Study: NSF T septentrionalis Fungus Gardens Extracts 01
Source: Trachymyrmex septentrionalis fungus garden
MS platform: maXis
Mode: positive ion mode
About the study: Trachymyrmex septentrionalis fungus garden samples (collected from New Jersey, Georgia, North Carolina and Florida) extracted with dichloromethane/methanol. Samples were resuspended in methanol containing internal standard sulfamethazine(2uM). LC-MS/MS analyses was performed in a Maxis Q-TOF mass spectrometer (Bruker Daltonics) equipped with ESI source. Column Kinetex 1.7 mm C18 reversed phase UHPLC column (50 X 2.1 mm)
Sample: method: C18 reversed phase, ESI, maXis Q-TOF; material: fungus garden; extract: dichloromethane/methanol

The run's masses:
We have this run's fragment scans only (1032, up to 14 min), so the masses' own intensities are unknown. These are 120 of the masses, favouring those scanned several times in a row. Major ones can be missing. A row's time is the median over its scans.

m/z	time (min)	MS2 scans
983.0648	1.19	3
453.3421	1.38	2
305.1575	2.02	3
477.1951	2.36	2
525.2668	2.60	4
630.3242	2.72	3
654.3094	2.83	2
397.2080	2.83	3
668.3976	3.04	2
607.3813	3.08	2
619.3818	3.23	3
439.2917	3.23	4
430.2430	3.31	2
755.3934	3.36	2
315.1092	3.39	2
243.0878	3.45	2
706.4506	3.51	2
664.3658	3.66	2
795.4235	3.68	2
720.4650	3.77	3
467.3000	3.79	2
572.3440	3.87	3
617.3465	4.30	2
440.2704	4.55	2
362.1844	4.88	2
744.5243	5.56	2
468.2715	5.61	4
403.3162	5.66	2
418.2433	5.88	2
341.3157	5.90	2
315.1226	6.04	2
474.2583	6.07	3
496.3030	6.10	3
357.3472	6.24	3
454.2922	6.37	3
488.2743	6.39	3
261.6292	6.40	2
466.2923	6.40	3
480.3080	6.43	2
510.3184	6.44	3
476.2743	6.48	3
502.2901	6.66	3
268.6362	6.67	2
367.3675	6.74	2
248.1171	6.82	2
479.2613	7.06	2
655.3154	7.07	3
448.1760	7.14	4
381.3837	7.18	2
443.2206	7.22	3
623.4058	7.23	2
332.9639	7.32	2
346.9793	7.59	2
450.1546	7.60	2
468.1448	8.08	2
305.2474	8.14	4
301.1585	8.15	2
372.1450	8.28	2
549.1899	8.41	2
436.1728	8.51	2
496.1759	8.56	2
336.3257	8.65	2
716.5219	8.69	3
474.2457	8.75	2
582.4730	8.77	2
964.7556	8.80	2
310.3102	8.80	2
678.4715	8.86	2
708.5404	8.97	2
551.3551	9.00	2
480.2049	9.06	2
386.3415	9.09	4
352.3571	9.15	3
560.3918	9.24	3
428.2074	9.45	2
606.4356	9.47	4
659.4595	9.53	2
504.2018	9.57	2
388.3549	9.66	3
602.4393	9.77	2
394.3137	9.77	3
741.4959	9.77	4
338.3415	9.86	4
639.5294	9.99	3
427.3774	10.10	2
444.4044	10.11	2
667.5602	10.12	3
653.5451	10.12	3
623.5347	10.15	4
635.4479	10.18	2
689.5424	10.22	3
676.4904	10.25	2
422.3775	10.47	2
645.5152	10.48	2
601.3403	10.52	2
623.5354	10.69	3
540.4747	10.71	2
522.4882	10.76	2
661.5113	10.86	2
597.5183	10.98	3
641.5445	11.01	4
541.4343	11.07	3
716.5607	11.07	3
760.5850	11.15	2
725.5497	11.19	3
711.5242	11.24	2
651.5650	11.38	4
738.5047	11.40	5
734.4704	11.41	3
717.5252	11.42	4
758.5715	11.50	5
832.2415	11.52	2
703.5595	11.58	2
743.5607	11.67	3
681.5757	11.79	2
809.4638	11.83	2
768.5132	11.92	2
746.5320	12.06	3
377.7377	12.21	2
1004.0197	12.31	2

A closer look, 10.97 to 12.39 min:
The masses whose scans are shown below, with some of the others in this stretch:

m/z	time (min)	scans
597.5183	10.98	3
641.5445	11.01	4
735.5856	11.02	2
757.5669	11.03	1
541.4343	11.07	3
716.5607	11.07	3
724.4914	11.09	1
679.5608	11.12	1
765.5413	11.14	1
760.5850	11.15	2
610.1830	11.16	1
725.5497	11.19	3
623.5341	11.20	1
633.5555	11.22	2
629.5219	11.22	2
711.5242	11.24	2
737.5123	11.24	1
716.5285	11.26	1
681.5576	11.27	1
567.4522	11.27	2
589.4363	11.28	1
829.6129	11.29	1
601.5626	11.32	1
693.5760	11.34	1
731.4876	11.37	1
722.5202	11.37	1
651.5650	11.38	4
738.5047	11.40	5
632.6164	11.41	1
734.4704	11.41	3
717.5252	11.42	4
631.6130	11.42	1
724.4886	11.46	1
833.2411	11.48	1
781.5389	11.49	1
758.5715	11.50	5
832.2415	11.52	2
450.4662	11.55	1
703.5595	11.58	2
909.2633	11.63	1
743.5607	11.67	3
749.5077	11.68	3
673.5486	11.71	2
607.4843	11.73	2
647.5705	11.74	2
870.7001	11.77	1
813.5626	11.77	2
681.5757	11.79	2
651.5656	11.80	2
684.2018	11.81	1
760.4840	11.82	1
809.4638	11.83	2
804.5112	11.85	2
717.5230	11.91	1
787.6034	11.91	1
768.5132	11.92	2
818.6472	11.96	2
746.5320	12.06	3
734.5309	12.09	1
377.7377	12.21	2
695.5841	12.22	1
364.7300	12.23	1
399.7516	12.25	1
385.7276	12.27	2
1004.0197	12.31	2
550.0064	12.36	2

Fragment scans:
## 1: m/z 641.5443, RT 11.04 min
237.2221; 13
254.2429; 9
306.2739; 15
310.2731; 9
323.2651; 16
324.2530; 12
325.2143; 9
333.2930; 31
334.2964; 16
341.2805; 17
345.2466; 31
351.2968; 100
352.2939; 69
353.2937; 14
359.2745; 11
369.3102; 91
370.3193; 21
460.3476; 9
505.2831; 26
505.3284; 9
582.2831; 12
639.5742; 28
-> Tentative composition C37H73N2O6+. A better scan would help confirm this.

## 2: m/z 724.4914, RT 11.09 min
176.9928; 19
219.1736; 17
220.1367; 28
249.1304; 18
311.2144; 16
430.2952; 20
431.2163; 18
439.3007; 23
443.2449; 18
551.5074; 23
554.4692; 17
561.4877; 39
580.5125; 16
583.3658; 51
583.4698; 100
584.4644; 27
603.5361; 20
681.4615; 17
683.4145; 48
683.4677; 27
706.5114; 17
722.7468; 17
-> phosphatidylethanolamine; PE 35:5; C40H70NO8P; [M+H]+.
Peak assignments: m/z 219.1736 C15H23O+; m/z 430.2952 C26H40NO4+; m/z 551.5074 C38H65NO+•; m/z 554.4692 C33H65NO3P+; m/z 561.4877 C36H65O4+; m/z 603.5361 C39H71O4+

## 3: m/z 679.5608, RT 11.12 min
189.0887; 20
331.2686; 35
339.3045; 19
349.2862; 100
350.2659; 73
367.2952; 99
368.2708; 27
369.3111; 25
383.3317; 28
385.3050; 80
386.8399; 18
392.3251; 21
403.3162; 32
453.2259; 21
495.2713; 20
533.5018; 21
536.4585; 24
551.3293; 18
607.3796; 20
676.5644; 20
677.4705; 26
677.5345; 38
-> Losses from the precursor: C6H10O4 to 533.5018.

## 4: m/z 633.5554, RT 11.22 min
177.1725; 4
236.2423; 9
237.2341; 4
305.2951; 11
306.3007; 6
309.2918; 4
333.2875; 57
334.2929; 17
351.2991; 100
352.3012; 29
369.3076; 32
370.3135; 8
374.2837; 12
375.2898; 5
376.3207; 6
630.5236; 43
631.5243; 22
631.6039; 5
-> Ion C39H73N2O4+, likely [M+H]+ of C39H72N2O4; structure open. Likely class: Carboxylic acids and derivatives.
Peak assignments: m/z 305.2951 C20H37N2+; m/z 351.2991 C21H39N2O2+; m/z 376.3207 C24H42NO2+

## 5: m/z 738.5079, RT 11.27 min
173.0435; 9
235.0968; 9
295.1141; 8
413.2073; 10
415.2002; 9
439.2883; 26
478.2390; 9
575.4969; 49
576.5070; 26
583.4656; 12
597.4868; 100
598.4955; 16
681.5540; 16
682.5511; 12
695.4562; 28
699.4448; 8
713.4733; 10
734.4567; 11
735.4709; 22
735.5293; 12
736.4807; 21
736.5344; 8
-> Level 3: PE 36:5 | C41H72NO8P | [M+H]+.
Peak assignments: m/z 173.0435 C7H9O5+; m/z 235.0968 C13H15O4+; m/z 413.2073 C21H34O6P+; m/z 597.4868 C39H65O4+; m/z 598.4955 C35H69NO4P+

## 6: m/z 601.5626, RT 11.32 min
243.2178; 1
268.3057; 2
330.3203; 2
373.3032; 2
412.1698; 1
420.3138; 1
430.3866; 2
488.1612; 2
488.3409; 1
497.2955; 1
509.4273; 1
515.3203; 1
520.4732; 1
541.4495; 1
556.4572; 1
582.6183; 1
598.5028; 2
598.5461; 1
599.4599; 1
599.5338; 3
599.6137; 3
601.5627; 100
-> The ion is C37H74N2NaO2+. Another ion of the same compound would help confirm this.

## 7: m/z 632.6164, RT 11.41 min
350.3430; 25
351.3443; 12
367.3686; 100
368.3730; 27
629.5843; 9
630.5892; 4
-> Tentatively N-[5-[[(Z)-octadec-9-enoyl]amino]pentyl]octadec-9-enamide, CCCCCCCCC=CCCCCCCCC(=O)NCCCCCNC(=O)CCCCCCCC=CCCCCCCCC or a related isomer (C41H78N2O2, [M+H]+). Likely class: Fatty Acyls. What was isolated is the M+1 isotope of that ion.

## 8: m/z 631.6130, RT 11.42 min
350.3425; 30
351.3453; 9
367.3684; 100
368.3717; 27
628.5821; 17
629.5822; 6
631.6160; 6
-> Tentatively N-[5-[[(Z)-octadec-9-enoyl]amino]pentyl]octadec-9-enamide, CCCCCCCCC=CCCCCCCCC(=O)NCCCCCNC(=O)CCCCCCCC=CCCCCCCCC or a related isomer (C41H78N2O2, [M+H]+). Likely class: Fatty Acyls.
Peak assignments: m/z 350.3425 C23H44NO+; m/z 367.3684 C23H47N2O+; m/z 631.6160 C41H79N2O2+ (precursor)

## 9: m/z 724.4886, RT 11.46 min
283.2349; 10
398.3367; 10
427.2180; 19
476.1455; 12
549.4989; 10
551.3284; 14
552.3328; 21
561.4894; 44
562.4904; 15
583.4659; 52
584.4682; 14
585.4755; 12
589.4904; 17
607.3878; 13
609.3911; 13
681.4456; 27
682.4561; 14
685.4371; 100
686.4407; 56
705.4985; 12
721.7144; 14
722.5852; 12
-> Tentative composition C38H72NNaO8P+.

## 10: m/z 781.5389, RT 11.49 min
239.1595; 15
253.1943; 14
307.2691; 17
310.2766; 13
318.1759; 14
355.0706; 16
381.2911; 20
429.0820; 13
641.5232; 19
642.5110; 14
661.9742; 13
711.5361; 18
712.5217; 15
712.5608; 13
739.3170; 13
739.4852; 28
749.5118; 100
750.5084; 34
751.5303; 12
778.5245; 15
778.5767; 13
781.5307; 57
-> Losses from the precursor: CH2O to 751.5303, CH4O to 749.5118.

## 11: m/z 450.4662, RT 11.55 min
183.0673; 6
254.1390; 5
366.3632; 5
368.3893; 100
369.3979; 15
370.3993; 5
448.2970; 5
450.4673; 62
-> The ion is C30H60NO+.
Peak assignments: m/z 368.3893 C24H50NO+ (loss of C6H10); m/z 450.4673 C30H60NO+ (precursor)
Candidates for C30H59NO [M+H]+, with the chance of each: CCCCCCCCCCCCCCCCCCCCCCCC(=O)NC1CCCCC1 (in silico) 0.10; not listed 0.90

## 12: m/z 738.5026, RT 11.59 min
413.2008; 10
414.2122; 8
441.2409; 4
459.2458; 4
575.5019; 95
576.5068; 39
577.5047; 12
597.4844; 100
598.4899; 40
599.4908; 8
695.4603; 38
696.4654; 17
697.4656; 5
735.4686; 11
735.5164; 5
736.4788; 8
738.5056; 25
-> Tentative composition C39H74NNaO8P+. Likely class: Glycerophospholipids.
Peak assignments: m/z 441.2409 C23H38O6P+; m/z 459.2458 C21H41NaO7P+; m/z 597.4844 C37H66NaO4+; m/z 695.4603 C37H69NaO8P+ (loss of C2H5N); m/z 738.5056 C39H74NNaO8P+ (precursor)

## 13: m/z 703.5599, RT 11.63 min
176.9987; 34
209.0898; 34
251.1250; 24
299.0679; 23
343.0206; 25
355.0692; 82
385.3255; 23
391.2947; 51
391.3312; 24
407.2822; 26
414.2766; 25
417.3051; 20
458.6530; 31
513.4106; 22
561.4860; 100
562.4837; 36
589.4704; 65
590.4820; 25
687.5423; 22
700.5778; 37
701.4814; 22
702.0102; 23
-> Tentative composition C40H76N2NaO6+. Another ion of the same compound would help confirm this.
Peak assignments: m/z 209.0898 C8H14N2NaO3+; m/z 251.1250 C12H20NaO4+; m/z 391.2947 C23H39N2O3+; m/z 391.3312 C24H43N2O2+; m/z 513.4106 C28H58NaO6+; m/z 562.4837 C35H64NO4+; m/z 687.5423 C40H74NNaO6+•

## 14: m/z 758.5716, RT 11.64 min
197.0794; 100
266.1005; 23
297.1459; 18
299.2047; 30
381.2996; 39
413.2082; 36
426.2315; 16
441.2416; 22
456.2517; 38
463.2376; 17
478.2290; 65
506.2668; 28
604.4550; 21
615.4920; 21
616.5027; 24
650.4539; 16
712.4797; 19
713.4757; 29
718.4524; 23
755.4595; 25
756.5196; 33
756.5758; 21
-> Tentative composition C42H81NO8P+. A better scan would help confirm this.

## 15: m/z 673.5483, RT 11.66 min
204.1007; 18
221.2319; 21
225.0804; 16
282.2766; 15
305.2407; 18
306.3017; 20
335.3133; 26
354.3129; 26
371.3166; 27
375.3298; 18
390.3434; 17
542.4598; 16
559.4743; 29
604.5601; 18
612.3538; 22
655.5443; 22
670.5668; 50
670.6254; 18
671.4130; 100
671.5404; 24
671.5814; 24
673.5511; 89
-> The ion is C39H74N2NaO5+. Another ion of the same compound would help confirm this.

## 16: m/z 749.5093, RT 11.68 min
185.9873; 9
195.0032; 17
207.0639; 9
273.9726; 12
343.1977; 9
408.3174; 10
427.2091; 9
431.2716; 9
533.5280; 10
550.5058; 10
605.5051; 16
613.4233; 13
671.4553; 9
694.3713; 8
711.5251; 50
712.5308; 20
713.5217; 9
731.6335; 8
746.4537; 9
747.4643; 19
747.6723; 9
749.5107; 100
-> Tentative composition C43H74O8P+. Another ion of the same compound would help confirm this.

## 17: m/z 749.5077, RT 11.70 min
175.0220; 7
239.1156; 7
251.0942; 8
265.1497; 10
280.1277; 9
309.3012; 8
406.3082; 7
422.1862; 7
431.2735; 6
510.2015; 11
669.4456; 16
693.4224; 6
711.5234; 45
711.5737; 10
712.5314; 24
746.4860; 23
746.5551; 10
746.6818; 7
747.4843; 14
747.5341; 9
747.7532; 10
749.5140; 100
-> Tentative composition C43H74O8P+. Another ion of the same compound would help confirm this.

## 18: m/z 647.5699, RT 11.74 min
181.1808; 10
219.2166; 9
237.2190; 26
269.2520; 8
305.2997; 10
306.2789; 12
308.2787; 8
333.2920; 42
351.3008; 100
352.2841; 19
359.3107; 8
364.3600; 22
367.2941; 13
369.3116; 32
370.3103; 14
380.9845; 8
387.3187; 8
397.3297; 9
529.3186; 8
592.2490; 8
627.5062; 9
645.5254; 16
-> Tentatively the lipid Cer 40:5;O3 (C40H71NO4, [M+NH4]+).
Peak assignments: m/z 306.2789 C20H36NO+; m/z 351.3008 C21H39N2O2+; m/z 352.2841 C21H38NO3+; m/z 367.2941 C21H39N2O3+; m/z 369.3116 C21H41N2O3+; m/z 397.3297 C24H45O4+

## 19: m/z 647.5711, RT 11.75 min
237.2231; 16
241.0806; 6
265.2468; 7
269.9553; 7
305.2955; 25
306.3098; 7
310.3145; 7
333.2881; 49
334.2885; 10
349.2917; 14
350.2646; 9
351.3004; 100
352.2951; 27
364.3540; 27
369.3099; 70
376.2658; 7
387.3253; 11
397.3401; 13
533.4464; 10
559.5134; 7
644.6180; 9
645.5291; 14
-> Tentative composition C40H75N2O4+.
Peak assignments: m/z 305.2955 C20H37N2+; m/z 333.2881 C21H37N2O+; m/z 351.3004 C21H39N2O2+; m/z 369.3099 C21H41N2O3+; m/z 387.3253 C26H43O2+; m/z 397.3401 C23H45N2O3+

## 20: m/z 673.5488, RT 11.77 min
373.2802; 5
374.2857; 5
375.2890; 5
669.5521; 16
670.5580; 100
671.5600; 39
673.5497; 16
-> The ion is C39H74N2NaO5+. Another ion of the same compound would help confirm this. Much of the strong signal is not assigned to this ion.

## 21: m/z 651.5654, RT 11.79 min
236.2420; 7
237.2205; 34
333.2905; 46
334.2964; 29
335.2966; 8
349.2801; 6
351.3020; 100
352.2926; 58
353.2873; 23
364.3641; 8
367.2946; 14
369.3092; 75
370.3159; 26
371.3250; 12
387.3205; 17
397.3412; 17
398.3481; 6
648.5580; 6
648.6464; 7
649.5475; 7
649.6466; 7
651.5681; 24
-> Ion C39H75N2O5+, likely [M+H]+ of C39H74N2O5; structure open. Likely class: Carboxylic acids and derivatives.
Peak assignments: m/z 237.2205 C16H29O+; m/z 333.2905 C21H37N2O+; m/z 334.2964 C18H40NO4+; m/z 351.3020 C21H39N2O2+; m/z 367.2946 C21H39N2O3+; m/z 369.3092 C21H41N2O3+; m/z 371.3250 C21H43N2O3+; m/z 387.3205 C21H43N2O4+; m/z 397.3412 C23H45N2O3+; m/z 651.5681 C39H75N2O5+ (precursor)
Candidates for C39H74N2O5 [M+H]+, with the chance of each: CCCCCCCCC=CCCCCCCCC(=O)OC(CCCCCCCCCCCCC)CC(=O)NC(CCCN)C(=O)O (in silico) 0.08; CCCCCCCCC=CCCCCCCCC(=O)OC(CCCCCCCC)CCCCCCC(=O)NC(CCCN)C(=O)O 0.07; not listed 0.85

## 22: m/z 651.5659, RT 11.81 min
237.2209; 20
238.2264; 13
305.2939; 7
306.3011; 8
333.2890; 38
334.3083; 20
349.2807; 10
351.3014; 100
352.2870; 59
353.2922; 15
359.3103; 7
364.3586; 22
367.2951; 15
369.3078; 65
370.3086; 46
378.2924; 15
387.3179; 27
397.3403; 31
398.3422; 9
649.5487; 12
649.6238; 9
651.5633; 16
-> Ion C39H75N2O5+, likely [M+H]+ of C39H74N2O5; structure open. Likely class: Carboxylic acids and derivatives.
Peak assignments: m/z 237.2209 C16H29O+; m/z 305.2939 C20H37N2+; m/z 333.2890 C21H37N2O+; m/z 351.3014 C21H39N2O2+; m/z 352.2870 C24H36N2+•; m/z 364.3586 C24H46NO+; m/z 367.2951 C21H39N2O3+; m/z 397.3403 C23H45N2O3+; m/z 651.5633 C39H75N2O5+ (precursor)
Candidates for C39H74N2O5 [M+H]+, with the chance of each: CCCCCCCCC=CCCCCCCCC(=O)OC(CCCCCCCCCCCCC)CC(=O)NC(CCCN)C(=O)O (in silico) 0.08; CCCCCCCCC=CCCCCCCCC(=O)OC(CCCCCCCC)CCCCCCC(=O)NC(CCCN)C(=O)O 0.07; not listed 0.85

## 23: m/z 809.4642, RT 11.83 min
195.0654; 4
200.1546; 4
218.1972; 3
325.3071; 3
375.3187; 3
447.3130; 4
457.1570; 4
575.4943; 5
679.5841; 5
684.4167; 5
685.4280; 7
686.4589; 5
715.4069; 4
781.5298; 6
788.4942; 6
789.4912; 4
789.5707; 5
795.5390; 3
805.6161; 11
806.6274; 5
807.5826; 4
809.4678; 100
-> Tentative composition C41H70NaO14+. A better scan would help confirm this.

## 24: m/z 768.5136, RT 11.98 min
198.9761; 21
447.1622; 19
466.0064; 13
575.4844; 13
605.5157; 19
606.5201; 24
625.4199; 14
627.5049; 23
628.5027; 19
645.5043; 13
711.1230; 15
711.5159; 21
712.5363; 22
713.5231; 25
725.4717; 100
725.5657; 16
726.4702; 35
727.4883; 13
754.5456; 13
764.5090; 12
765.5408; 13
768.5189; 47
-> Tentative composition C40H76NNaO9P+. Another ion of the same compound would help confirm this.
Peak assignments: m/z 198.9761 C5H5NaO5P+; m/z 605.5157 C38H69O5+; m/z 628.5027 C34H72NNaO5P+; m/z 645.5043 C38H70NaO6+; m/z 725.4717 C38H71NaO9P+ (loss of C2H5N); m/z 726.4702 C37H70NNaO9P+ (loss of C3H6); m/z 768.5189 C40H76NNaO9P+ (precursor)

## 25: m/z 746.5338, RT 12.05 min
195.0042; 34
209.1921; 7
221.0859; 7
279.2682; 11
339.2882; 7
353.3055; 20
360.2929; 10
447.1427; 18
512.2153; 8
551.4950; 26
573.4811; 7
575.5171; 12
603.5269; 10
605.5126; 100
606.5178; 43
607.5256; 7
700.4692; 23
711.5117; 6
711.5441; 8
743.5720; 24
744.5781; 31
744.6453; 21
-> Tentative composition C40H77NO9P+. Likely class: Glycerophospholipids.
Peak assignments: m/z 195.0042 C5H8O6P+; m/z 279.2682 C19H35O+; m/z 339.2882 C21H39O3+; m/z 353.3055 C22H41O3+; m/z 575.5171 C34H72O4P+; m/z 605.5126 C38H69O5+; m/z 700.4692 C38H69O9P+•

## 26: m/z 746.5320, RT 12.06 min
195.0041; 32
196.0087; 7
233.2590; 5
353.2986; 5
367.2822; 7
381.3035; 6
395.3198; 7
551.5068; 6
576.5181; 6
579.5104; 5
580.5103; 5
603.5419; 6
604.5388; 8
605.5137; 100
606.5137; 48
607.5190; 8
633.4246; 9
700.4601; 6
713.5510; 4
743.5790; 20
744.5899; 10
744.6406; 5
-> Tentative composition C40H77NO9P+. Likely class: Glycerophospholipids.
Peak assignments: m/z 195.0041 C5H8O6P+; m/z 367.2822 C22H39O4+; m/z 576.5181 C33H70NO6+; m/z 579.5104 C33H72O5P+; m/z 580.5103 C39H66NO2+; m/z 605.5137 C38H69O5+; m/z 606.5137 C38H71O3P+•; m/z 633.4246 C37H62O6P+

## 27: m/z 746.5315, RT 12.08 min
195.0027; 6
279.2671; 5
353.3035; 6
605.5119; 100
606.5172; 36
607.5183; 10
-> Tentative composition C40H77NO9P+.
Peak assignments: m/z 279.2671 C19H35O+; m/z 353.3035 C22H41O3+; m/z 605.5119 C38H69O5+

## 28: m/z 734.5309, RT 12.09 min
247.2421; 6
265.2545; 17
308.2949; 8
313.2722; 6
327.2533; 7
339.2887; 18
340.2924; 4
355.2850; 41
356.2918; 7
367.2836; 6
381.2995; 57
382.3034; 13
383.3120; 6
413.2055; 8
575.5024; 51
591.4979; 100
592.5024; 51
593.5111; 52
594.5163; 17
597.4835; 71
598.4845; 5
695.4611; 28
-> Tentative composition C39H77NO9P+. Likely class: Glycerophospholipids.
Peak assignments: m/z 247.2421 C18H31+; m/z 308.2949 C20H38NO+; m/z 313.2722 C19H37O3+; m/z 327.2533 C19H35O4+; m/z 339.2887 C21H39O3+; m/z 355.2850 C21H39O4+; m/z 367.2836 C22H39O4+; m/z 381.2995 C23H41O4+; m/z 575.5024 C37H67O4+; m/z 591.4979 C37H67O5+; m/z 593.5111 C37H69O5+; m/z 597.4835 C32H70O7P+

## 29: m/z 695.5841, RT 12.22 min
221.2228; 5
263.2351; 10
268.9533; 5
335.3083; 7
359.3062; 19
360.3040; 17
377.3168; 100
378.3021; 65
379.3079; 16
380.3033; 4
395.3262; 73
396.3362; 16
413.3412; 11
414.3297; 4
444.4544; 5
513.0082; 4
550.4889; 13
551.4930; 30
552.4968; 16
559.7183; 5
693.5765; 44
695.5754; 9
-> Ranked ion formulas (unconfirmed): C41H80N2O4P+ 0.12.

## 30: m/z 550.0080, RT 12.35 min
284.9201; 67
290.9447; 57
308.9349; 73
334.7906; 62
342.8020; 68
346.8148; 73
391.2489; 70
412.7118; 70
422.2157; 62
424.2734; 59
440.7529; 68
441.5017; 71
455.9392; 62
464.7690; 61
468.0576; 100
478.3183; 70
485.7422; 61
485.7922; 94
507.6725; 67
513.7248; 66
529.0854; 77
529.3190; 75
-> Likely inorganic or metal-containing ion.

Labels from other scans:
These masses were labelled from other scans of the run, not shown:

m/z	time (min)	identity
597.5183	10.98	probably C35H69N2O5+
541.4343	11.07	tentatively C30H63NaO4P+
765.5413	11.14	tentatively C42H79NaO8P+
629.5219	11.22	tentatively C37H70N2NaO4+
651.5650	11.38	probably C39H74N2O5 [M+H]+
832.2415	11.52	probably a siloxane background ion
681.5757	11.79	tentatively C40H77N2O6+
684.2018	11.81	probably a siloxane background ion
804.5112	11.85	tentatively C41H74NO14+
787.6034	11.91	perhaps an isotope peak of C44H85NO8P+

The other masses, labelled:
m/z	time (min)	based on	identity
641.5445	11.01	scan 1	tentatively C37H73N2O6+
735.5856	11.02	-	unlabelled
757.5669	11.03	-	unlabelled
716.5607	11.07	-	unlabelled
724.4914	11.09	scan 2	PE 35:5, C40H70NO8P [M+H]+
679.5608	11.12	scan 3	unlabelled
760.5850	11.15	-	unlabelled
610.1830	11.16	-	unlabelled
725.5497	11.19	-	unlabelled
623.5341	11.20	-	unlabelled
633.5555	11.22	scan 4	probably C39H72N2O4 [M+H]+
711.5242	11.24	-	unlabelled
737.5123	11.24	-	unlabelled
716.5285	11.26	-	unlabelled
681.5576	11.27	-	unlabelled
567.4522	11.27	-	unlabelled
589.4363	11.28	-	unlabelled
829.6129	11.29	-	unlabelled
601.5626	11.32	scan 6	probably C37H74N2NaO2+
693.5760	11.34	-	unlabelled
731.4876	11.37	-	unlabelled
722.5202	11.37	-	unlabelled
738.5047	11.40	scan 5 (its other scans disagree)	PE 36:5, C41H72NO8P [M+H]+
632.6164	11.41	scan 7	perhaps an isotope peak of C41H79N2O2+
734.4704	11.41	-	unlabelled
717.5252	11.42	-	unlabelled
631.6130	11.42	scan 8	tentatively N-[5-[[(Z)-octadec-9-enoyl]amino]pentyl]octadec-9-enamide or an isomer, C41H78N2O2 [M+H]+, usually a lab contaminant
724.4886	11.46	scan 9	tentatively C38H72NNaO8P+
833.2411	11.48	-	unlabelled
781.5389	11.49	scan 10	unlabelled
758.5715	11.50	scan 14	tentatively C42H81NO8P+
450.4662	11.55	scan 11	C30H60NO+
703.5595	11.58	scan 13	tentatively C40H76N2NaO6+
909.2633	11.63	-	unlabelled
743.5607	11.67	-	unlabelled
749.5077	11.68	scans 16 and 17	tentatively C43H74O8P+
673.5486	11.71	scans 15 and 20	probably C39H74N2NaO5+
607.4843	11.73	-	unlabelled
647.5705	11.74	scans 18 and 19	tentatively Cer 40:5;O3, C40H71NO4 [M+NH4]+
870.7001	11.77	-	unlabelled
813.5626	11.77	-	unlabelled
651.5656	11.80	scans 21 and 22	probably C39H74N2O5 [M+H]+
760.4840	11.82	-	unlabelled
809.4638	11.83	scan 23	tentatively C41H70NaO14+
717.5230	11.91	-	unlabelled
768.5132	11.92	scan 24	tentatively C40H76NNaO9P+
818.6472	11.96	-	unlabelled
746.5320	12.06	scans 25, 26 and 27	tentatively C40H77NO9P+
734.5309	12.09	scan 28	tentatively C39H77NO9P+
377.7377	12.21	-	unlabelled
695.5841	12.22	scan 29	unlabelled
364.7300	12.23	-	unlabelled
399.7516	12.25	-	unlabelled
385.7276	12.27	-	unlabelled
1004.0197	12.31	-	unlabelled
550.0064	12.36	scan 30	probably an inorganic or metal-containing ion